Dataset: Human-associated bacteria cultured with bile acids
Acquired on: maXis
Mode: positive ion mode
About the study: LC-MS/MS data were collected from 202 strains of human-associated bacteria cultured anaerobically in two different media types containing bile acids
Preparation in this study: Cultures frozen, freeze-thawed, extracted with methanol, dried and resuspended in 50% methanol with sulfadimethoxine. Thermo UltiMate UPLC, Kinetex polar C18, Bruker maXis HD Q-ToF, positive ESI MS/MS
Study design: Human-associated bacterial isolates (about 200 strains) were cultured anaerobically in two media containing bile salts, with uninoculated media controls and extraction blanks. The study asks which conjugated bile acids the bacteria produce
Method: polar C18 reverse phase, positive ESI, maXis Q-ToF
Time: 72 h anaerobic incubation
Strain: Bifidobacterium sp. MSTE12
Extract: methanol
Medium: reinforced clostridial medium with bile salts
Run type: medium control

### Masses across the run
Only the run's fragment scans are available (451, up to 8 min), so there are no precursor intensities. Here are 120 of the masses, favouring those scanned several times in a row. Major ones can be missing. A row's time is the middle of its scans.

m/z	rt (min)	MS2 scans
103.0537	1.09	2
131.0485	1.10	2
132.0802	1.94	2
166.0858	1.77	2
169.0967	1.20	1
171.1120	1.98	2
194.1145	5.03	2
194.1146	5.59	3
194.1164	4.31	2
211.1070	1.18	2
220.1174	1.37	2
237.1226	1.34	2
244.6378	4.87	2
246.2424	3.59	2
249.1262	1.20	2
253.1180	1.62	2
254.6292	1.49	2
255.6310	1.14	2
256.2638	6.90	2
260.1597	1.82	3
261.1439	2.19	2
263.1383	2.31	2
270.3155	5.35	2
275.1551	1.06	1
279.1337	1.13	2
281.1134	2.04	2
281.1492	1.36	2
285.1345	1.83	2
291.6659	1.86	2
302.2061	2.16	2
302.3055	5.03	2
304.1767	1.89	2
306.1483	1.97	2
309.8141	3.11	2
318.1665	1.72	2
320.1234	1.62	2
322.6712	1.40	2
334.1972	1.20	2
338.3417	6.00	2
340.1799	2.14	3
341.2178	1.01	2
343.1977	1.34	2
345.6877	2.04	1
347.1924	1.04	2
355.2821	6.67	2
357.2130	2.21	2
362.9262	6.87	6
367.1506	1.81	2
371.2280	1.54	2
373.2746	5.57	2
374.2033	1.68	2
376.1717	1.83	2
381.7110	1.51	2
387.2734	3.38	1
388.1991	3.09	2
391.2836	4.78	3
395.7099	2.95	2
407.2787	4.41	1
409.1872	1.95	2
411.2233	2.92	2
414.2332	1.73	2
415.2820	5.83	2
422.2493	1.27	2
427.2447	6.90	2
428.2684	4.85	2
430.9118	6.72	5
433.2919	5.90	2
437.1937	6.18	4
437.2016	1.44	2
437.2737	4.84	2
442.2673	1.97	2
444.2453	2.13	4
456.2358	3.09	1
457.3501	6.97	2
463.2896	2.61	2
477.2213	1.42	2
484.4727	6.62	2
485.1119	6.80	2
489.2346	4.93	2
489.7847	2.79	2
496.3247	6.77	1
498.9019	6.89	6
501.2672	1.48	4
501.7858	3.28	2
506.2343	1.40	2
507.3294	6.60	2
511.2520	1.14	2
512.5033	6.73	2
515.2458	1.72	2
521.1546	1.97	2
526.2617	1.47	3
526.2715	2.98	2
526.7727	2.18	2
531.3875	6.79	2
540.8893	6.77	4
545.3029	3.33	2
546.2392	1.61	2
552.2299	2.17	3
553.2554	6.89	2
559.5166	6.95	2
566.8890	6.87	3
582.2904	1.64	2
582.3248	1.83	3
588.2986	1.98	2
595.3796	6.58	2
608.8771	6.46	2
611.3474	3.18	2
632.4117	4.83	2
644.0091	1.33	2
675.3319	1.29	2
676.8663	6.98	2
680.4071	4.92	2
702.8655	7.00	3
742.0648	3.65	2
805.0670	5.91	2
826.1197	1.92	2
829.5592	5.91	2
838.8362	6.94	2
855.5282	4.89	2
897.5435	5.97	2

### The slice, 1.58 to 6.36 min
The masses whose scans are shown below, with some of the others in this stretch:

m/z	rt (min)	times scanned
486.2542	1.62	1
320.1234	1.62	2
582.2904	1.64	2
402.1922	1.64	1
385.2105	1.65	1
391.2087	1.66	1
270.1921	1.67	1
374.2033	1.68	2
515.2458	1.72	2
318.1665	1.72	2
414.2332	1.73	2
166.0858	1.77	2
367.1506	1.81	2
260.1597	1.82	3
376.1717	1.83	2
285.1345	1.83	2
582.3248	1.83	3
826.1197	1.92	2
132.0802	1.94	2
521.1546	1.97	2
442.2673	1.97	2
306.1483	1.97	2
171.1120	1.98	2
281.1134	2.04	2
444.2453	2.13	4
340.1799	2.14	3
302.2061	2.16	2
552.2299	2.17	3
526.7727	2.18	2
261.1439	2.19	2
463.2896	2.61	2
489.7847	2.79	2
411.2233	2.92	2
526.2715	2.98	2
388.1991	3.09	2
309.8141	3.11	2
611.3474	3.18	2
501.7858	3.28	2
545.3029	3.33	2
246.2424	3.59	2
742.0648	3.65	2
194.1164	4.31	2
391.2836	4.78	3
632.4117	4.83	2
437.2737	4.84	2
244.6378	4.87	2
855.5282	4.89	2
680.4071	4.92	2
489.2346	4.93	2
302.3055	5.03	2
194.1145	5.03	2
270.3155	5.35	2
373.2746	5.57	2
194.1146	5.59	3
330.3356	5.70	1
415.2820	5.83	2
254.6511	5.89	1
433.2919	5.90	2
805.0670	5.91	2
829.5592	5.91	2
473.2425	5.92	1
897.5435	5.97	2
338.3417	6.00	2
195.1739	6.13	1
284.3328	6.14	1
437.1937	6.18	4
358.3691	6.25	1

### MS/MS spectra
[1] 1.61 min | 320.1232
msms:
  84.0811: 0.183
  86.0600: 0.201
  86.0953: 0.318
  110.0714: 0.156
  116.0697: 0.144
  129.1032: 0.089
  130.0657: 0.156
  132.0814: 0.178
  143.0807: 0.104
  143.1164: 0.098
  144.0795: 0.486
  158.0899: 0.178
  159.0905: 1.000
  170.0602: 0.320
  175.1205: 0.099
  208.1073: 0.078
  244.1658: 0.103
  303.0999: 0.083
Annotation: Ion formula C15H18N3O5+; adduct and structure open.

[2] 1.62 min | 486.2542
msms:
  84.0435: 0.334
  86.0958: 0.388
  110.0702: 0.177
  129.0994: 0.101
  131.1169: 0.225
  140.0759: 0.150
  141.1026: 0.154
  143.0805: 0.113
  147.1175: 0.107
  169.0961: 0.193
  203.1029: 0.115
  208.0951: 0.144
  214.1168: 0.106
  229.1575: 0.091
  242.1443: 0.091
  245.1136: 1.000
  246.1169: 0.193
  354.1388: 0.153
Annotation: Tentative composition C21H36N5O8+. This scan alone may not settle the call.
Assigned peaks:
- 84.0435 C4H6NO+
- 86.0958 C5H12N+
- 141.1026 C7H13N2O+
- 147.1175 C11H15+
- 169.0961 C6H11N5O+•
- 203.1029 C8H15N2O4+
- 245.1136 C10H17N2O5+
- 354.1388 C14H20N5O6+ (loss of C7H16O2)

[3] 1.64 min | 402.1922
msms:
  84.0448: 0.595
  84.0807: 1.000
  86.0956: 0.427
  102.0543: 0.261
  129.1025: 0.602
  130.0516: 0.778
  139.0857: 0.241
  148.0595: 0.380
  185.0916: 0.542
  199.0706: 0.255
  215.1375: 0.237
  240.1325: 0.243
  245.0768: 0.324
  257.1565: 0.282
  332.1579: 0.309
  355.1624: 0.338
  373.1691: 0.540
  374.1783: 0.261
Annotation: By mass alone: 129.1025 C6H13N2O+, 102.0543 C4H8NO2+, 86.0956 C5H12N+, 84.0807 C5H10N+, 84.0448 C4H6NO+.

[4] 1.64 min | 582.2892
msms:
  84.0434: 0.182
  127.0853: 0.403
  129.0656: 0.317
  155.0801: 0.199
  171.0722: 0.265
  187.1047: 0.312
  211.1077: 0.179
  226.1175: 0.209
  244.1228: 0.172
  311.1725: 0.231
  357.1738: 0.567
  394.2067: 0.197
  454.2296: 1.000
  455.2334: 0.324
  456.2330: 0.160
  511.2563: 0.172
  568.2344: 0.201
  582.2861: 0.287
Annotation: Tentative composition C25H40N7O9+. This scan alone may not settle the call.
Assigned peaks:
- 129.0656 C5H9N2O2+
- 155.0801 C5H9N5O+•
- 211.1077 C10H15N2O3+
- 357.1738 C10H25N6O8+
- 454.2296 C20H32N5O7+ (loss of C5H8N2O2)
- 511.2563 C25H33N7O5+•
- 582.2861 C25H40N7O9+ precursor

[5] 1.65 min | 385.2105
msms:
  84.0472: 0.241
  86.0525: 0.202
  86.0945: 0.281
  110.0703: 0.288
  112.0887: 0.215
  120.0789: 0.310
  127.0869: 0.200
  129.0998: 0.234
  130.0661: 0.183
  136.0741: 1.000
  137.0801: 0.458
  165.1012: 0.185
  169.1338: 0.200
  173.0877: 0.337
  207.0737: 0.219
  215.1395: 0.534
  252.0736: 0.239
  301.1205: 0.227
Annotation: By mass alone: 169.1338 C9H17N2O+, 127.0869 C6H11N2O+.

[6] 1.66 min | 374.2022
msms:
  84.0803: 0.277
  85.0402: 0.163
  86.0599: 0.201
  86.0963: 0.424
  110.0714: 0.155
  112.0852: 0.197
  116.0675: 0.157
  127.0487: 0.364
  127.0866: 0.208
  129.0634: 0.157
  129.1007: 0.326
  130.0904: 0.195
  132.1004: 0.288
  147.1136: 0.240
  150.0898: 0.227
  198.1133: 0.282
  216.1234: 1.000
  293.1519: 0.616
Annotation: Tentative composition C15H28N5O6+. This spectrum alone may not be enough to confirm it.
Assigned peaks:
- 84.0803 C5H10N+
- 85.0402 C3H5N2O+
- 86.0599 C4H8NO+
- 86.0963 C5H12N+
- 110.0714 C5H8N3+
- 127.0866 C6H11N2O+
- 147.1136 C6H15N2O2+
- 150.0898 C7H10N4+•
- 198.1133 C10H16NO3+ (loss of C5H12N4O3)
- 216.1234 C10H18NO4+ (loss of C5H10N4O2)

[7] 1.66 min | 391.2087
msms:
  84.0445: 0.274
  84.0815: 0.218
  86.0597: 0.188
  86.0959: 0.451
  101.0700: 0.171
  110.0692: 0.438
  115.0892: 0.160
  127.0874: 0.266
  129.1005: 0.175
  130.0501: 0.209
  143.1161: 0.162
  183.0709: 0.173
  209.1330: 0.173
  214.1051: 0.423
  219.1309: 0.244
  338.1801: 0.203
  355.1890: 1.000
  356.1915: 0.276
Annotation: Tentative composition C17H31N2O8+. This scan alone may not settle the call.

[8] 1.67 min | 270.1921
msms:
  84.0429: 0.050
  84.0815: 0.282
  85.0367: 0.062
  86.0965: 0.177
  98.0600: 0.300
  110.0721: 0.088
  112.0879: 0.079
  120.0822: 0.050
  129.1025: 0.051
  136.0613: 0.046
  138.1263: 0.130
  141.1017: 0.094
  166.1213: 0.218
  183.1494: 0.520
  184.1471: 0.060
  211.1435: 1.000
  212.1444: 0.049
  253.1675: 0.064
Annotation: Tentatively cyclo(L-Leu-Arg), CC(C)CC1NC(=O)C(CCCNC(=N)N)NC1=O or a related isomer (C12H23N5O2, [M+H]+). Likely class: Carboxylic acids and derivatives.
Assigned peaks:
- 84.0815 C5H10N+ (loss of C7H14N4O2)
- 86.0965 C5H12N+ (loss of C7H12N4O2)
- 98.0600 C5H8NO+ (loss of C7H16N4O)
- 110.0721 C5H8N3+ (loss of C7H16N2O2)
- 129.1025 C6H13N2O+ (loss of C6H11N3O)
- 136.0613 C5H6N5+
- 141.1017 C7H13N2O+ (loss of C5H11N3O)
- 166.1213 C8H14N4+•
- 183.1494 C10H19N2O+ (loss of C2H5N3O)
- 211.1435 C11H19N2O2+ (loss of CH5N3)
Ranked candidates for C12H23N5O2 [M+H]+:
- cyclo(L-Leu-Arg), CC(C)CC1NC(=O)C(CCCNC(=N)N)NC1=O: 0.44
- CCC(C)C1NC(=O)C(CCCNC(=N)N)NC1=O (in silico): 0.07
- something else: 0.49

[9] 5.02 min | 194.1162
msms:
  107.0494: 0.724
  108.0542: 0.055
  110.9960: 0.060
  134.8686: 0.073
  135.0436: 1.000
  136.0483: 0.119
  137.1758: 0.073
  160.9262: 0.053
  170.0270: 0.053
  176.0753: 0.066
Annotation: Mass differences fit C3H9N to 135.0436. By mass alone: 107.0494 C7H7O+.

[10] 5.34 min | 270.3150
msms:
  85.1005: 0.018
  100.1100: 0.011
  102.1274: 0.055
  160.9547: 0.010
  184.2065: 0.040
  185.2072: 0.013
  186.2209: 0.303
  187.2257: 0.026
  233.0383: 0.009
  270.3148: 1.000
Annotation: Ion formula C18H40N+; adduct and structure open. Likely class: Organonitrogen compounds. This scan alone may not settle the call.
Assigned peaks:
- 85.1005 C6H13+ (loss of C12H27N)
- 102.1274 C6H16N+ (loss of C12H24)
- 184.2065 C12H26N+ (loss of C6H14)
- 186.2209 C12H28N+ (loss of C6H12)
- 270.3148 C18H40N+ precursor

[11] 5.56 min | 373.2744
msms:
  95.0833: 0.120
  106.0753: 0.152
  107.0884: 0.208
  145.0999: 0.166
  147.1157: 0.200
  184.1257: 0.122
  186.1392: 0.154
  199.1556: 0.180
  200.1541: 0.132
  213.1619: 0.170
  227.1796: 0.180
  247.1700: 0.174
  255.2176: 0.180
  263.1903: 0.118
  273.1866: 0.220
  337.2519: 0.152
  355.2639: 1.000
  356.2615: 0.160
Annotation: Ion formula C24H37O3+; adduct and structure open.

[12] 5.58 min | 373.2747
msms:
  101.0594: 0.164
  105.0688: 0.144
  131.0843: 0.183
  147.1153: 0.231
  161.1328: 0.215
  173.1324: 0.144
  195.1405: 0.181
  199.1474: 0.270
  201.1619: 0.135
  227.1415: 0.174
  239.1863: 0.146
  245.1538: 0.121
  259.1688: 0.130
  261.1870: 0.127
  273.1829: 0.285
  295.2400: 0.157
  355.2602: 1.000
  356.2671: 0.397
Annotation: Ion formula C24H37O3+; adduct and structure open.

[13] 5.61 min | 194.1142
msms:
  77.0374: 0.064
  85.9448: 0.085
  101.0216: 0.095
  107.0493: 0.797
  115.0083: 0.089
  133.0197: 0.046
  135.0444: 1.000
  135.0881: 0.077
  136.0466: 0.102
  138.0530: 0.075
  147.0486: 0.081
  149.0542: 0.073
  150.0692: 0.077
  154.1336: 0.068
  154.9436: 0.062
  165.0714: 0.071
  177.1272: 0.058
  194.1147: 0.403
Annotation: Unassigned.

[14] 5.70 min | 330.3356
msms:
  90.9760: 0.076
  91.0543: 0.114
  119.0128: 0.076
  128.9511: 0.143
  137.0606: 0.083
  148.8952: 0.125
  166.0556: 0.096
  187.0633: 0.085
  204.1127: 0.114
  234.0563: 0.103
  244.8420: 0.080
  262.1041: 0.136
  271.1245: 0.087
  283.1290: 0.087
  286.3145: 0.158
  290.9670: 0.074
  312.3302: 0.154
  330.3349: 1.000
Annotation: Tentative composition C20H44NO2+. This scan alone may not settle the call.

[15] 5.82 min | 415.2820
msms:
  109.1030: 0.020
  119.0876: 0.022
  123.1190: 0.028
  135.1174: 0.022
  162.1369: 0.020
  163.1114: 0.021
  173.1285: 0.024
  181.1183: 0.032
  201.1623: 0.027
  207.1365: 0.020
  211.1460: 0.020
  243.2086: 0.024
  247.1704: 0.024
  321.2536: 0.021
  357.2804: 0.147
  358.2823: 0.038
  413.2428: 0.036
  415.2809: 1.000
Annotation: Likely formula C24H40O4 ([M+Na]+, ion C24H40NaO4+). Likely class: Steroids and steroid derivatives.
Assigned peaks:
- 135.1174 C10H15+
- 163.1114 C11H15O+
- 207.1365 C11H20NaO2+
- 247.1704 C16H23O2+ (loss of C8H17NaO2)
- 357.2804 C24H37O2+
- 415.2809 C24H40NaO4+ precursor
Ranked candidates for C24H40O4 [M+Na]+:
- Deoxycholic acid, CC(CCC(=O)O)C1CCC2C3CCC4CC(O)CCC4(C)C3CC(O)C12C: 0.07
- 1beta,3alpha-Dihydroxy-5beta-cholan-24-oic Acid, CC(CCC(=O)O)C1CCC2C3CCC4CC(O)CC(O)C4(C)C3CCC12C: 0.05
- 3beta,4beta-Dihydroxy-5beta-cholan-24-oic acid, CC(CCC(=O)O)C1CCC2C3CCC4C(O)C(O)CCC4(C)C3CCC12C: 0.04
- ChenoDeoxyCholic acid, CC(CCC(=O)O)C1CCC2C3C(O)CC4CC(O)CCC4(C)C3CCC12C: 0.04
- Hyodeoxycholic acid, CC(CCC(=O)O)C1CCC2C3CC(O)C4CC(O)CCC4(C)C3CCC12C: 0.04
- something else: 0.76

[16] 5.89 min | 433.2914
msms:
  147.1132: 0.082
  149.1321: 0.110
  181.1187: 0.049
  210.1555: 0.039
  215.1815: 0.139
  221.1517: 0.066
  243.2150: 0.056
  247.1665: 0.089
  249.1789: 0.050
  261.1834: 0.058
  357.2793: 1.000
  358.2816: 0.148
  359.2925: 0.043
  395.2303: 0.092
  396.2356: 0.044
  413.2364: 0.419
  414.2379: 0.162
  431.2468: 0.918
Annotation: Ion formula C24H42NaO5+; adduct and structure open. Another ion of the same compound would help confirm this.

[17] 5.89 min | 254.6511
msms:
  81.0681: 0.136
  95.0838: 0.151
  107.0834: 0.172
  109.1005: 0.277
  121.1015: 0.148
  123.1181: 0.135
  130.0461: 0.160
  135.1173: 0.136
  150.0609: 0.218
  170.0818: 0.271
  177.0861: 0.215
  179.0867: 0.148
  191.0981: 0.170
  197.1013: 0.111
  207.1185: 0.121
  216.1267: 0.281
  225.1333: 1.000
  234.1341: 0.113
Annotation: Unassigned.

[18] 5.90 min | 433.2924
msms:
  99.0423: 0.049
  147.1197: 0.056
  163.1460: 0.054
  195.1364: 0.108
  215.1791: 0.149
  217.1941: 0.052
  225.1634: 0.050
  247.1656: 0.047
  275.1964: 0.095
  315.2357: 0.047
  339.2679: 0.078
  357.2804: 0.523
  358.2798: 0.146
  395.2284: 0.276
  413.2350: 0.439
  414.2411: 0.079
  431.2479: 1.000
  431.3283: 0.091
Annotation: Ion formula C24H42NaO5+; adduct and structure open. Another ion of the same compound would help confirm this. Some main peaks are unassigned, so the spectrum may be mixed.

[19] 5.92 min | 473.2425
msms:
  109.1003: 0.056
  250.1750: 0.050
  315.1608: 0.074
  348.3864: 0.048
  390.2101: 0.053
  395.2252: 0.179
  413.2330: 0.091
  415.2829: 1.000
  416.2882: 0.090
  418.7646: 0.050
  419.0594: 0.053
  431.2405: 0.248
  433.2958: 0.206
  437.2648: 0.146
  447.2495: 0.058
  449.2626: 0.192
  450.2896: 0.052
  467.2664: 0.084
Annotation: Mass differences fit HCl to 437.2648. By mass alone: 109.1003 C8H13+.

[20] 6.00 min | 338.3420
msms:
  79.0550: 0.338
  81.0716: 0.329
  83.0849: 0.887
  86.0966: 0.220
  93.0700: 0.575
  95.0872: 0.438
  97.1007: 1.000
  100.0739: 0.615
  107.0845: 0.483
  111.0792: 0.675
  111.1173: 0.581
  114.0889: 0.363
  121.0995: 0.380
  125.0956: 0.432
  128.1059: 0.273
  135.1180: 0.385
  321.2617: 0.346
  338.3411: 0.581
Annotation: Ion formula C22H44NO+; adduct and structure open.

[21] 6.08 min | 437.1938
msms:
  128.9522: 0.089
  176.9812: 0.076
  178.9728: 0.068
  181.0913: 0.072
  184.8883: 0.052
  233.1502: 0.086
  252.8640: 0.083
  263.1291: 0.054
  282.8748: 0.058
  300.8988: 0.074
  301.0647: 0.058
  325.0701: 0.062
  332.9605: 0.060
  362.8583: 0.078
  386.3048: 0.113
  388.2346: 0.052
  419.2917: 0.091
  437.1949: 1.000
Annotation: Tentative composition C24H30NaO6+. This scan alone may not settle the call.

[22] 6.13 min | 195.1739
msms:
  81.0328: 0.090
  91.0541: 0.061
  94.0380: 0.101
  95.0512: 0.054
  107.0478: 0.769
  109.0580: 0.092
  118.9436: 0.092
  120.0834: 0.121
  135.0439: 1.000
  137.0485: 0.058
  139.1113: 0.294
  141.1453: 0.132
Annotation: Tentative composition C13H23O+.

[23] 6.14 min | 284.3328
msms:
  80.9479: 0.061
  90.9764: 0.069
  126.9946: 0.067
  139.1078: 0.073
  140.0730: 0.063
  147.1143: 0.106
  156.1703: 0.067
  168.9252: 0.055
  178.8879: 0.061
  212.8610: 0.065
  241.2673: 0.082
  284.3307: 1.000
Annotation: Tentative composition C19H42N+. This scan alone may not settle the call.

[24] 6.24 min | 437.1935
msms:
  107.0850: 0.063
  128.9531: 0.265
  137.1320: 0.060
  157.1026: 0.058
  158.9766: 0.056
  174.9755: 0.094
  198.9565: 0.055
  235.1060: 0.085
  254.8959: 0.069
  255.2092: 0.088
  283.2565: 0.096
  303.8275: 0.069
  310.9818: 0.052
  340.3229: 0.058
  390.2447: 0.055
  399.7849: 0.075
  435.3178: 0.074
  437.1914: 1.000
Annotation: Tentative composition C24H30NaO6+.

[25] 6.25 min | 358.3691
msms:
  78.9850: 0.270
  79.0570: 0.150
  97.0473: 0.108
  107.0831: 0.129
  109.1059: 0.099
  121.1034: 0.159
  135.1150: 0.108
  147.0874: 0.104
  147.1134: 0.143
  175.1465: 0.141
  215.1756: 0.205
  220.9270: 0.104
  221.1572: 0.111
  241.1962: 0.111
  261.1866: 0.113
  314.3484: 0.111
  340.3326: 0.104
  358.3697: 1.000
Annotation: Tentative composition C22H48NO2+. This scan alone may not settle the call. Some main peaks are unassigned, so the spectrum may be mixed.

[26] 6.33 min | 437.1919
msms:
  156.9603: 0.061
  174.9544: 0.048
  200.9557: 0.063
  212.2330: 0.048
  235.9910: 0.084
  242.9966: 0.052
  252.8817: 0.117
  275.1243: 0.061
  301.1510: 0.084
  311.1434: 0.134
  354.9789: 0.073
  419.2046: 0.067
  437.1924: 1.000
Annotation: Tentative composition C24H30NaO6+. This scan alone may not settle the call.

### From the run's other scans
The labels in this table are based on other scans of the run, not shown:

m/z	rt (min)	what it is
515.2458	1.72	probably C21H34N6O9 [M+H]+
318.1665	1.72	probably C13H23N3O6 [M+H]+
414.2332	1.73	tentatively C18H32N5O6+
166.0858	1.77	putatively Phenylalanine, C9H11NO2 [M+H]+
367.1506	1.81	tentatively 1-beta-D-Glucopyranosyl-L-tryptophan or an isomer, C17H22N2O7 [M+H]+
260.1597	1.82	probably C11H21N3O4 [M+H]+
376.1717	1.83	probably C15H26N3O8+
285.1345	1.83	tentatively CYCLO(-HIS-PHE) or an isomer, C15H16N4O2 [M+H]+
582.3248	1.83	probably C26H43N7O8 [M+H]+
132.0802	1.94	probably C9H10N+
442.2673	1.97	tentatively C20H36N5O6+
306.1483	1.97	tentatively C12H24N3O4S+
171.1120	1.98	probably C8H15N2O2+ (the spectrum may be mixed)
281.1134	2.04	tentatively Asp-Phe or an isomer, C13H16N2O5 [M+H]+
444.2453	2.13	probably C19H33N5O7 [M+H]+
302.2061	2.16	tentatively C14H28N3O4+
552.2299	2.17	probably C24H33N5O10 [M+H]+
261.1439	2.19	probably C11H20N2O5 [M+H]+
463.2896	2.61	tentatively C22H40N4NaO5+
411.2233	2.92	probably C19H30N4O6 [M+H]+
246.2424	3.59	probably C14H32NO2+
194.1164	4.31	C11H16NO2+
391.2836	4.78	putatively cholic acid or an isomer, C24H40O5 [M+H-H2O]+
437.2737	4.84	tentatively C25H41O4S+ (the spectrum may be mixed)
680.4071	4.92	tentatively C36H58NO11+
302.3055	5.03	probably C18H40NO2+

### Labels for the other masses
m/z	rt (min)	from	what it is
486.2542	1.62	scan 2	tentatively C21H36N5O8+
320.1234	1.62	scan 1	probably C15H18N3O5+
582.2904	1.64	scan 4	tentatively C25H40N7O9+
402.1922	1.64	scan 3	unassigned
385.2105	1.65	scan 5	unassigned
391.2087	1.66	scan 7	tentatively C17H31N2O8+
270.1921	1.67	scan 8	tentatively cyclo(L-Leu-Arg) or an isomer, C12H23N5O2 [M+H]+
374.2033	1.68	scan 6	tentatively C15H28N5O6+
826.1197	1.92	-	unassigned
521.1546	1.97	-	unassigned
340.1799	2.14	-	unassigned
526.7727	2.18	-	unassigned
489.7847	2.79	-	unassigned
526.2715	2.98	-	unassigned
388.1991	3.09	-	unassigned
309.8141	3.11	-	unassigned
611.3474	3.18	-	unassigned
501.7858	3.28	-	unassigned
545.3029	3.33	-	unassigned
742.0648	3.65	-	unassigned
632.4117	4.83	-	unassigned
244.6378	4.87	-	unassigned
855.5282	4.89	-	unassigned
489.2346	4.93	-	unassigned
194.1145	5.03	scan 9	unassigned
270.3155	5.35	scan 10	probably C18H40N+
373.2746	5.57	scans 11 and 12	probably C24H37O3+
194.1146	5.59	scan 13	unassigned
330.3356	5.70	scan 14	tentatively C20H44NO2+
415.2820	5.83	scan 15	probably C24H40O4 [M+Na]+
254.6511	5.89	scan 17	unassigned
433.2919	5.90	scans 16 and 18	probably C24H42NaO5+
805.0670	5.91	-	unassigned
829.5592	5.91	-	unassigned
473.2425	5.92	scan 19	unassigned
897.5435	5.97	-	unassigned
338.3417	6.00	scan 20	probably C22H44NO+
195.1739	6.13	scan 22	tentatively C13H23O+
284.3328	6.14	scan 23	tentatively C19H42N+
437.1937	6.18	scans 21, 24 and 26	tentatively C24H30NaO6+
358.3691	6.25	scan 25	tentatively C22H48NO2+ (the spectrum may be mixed)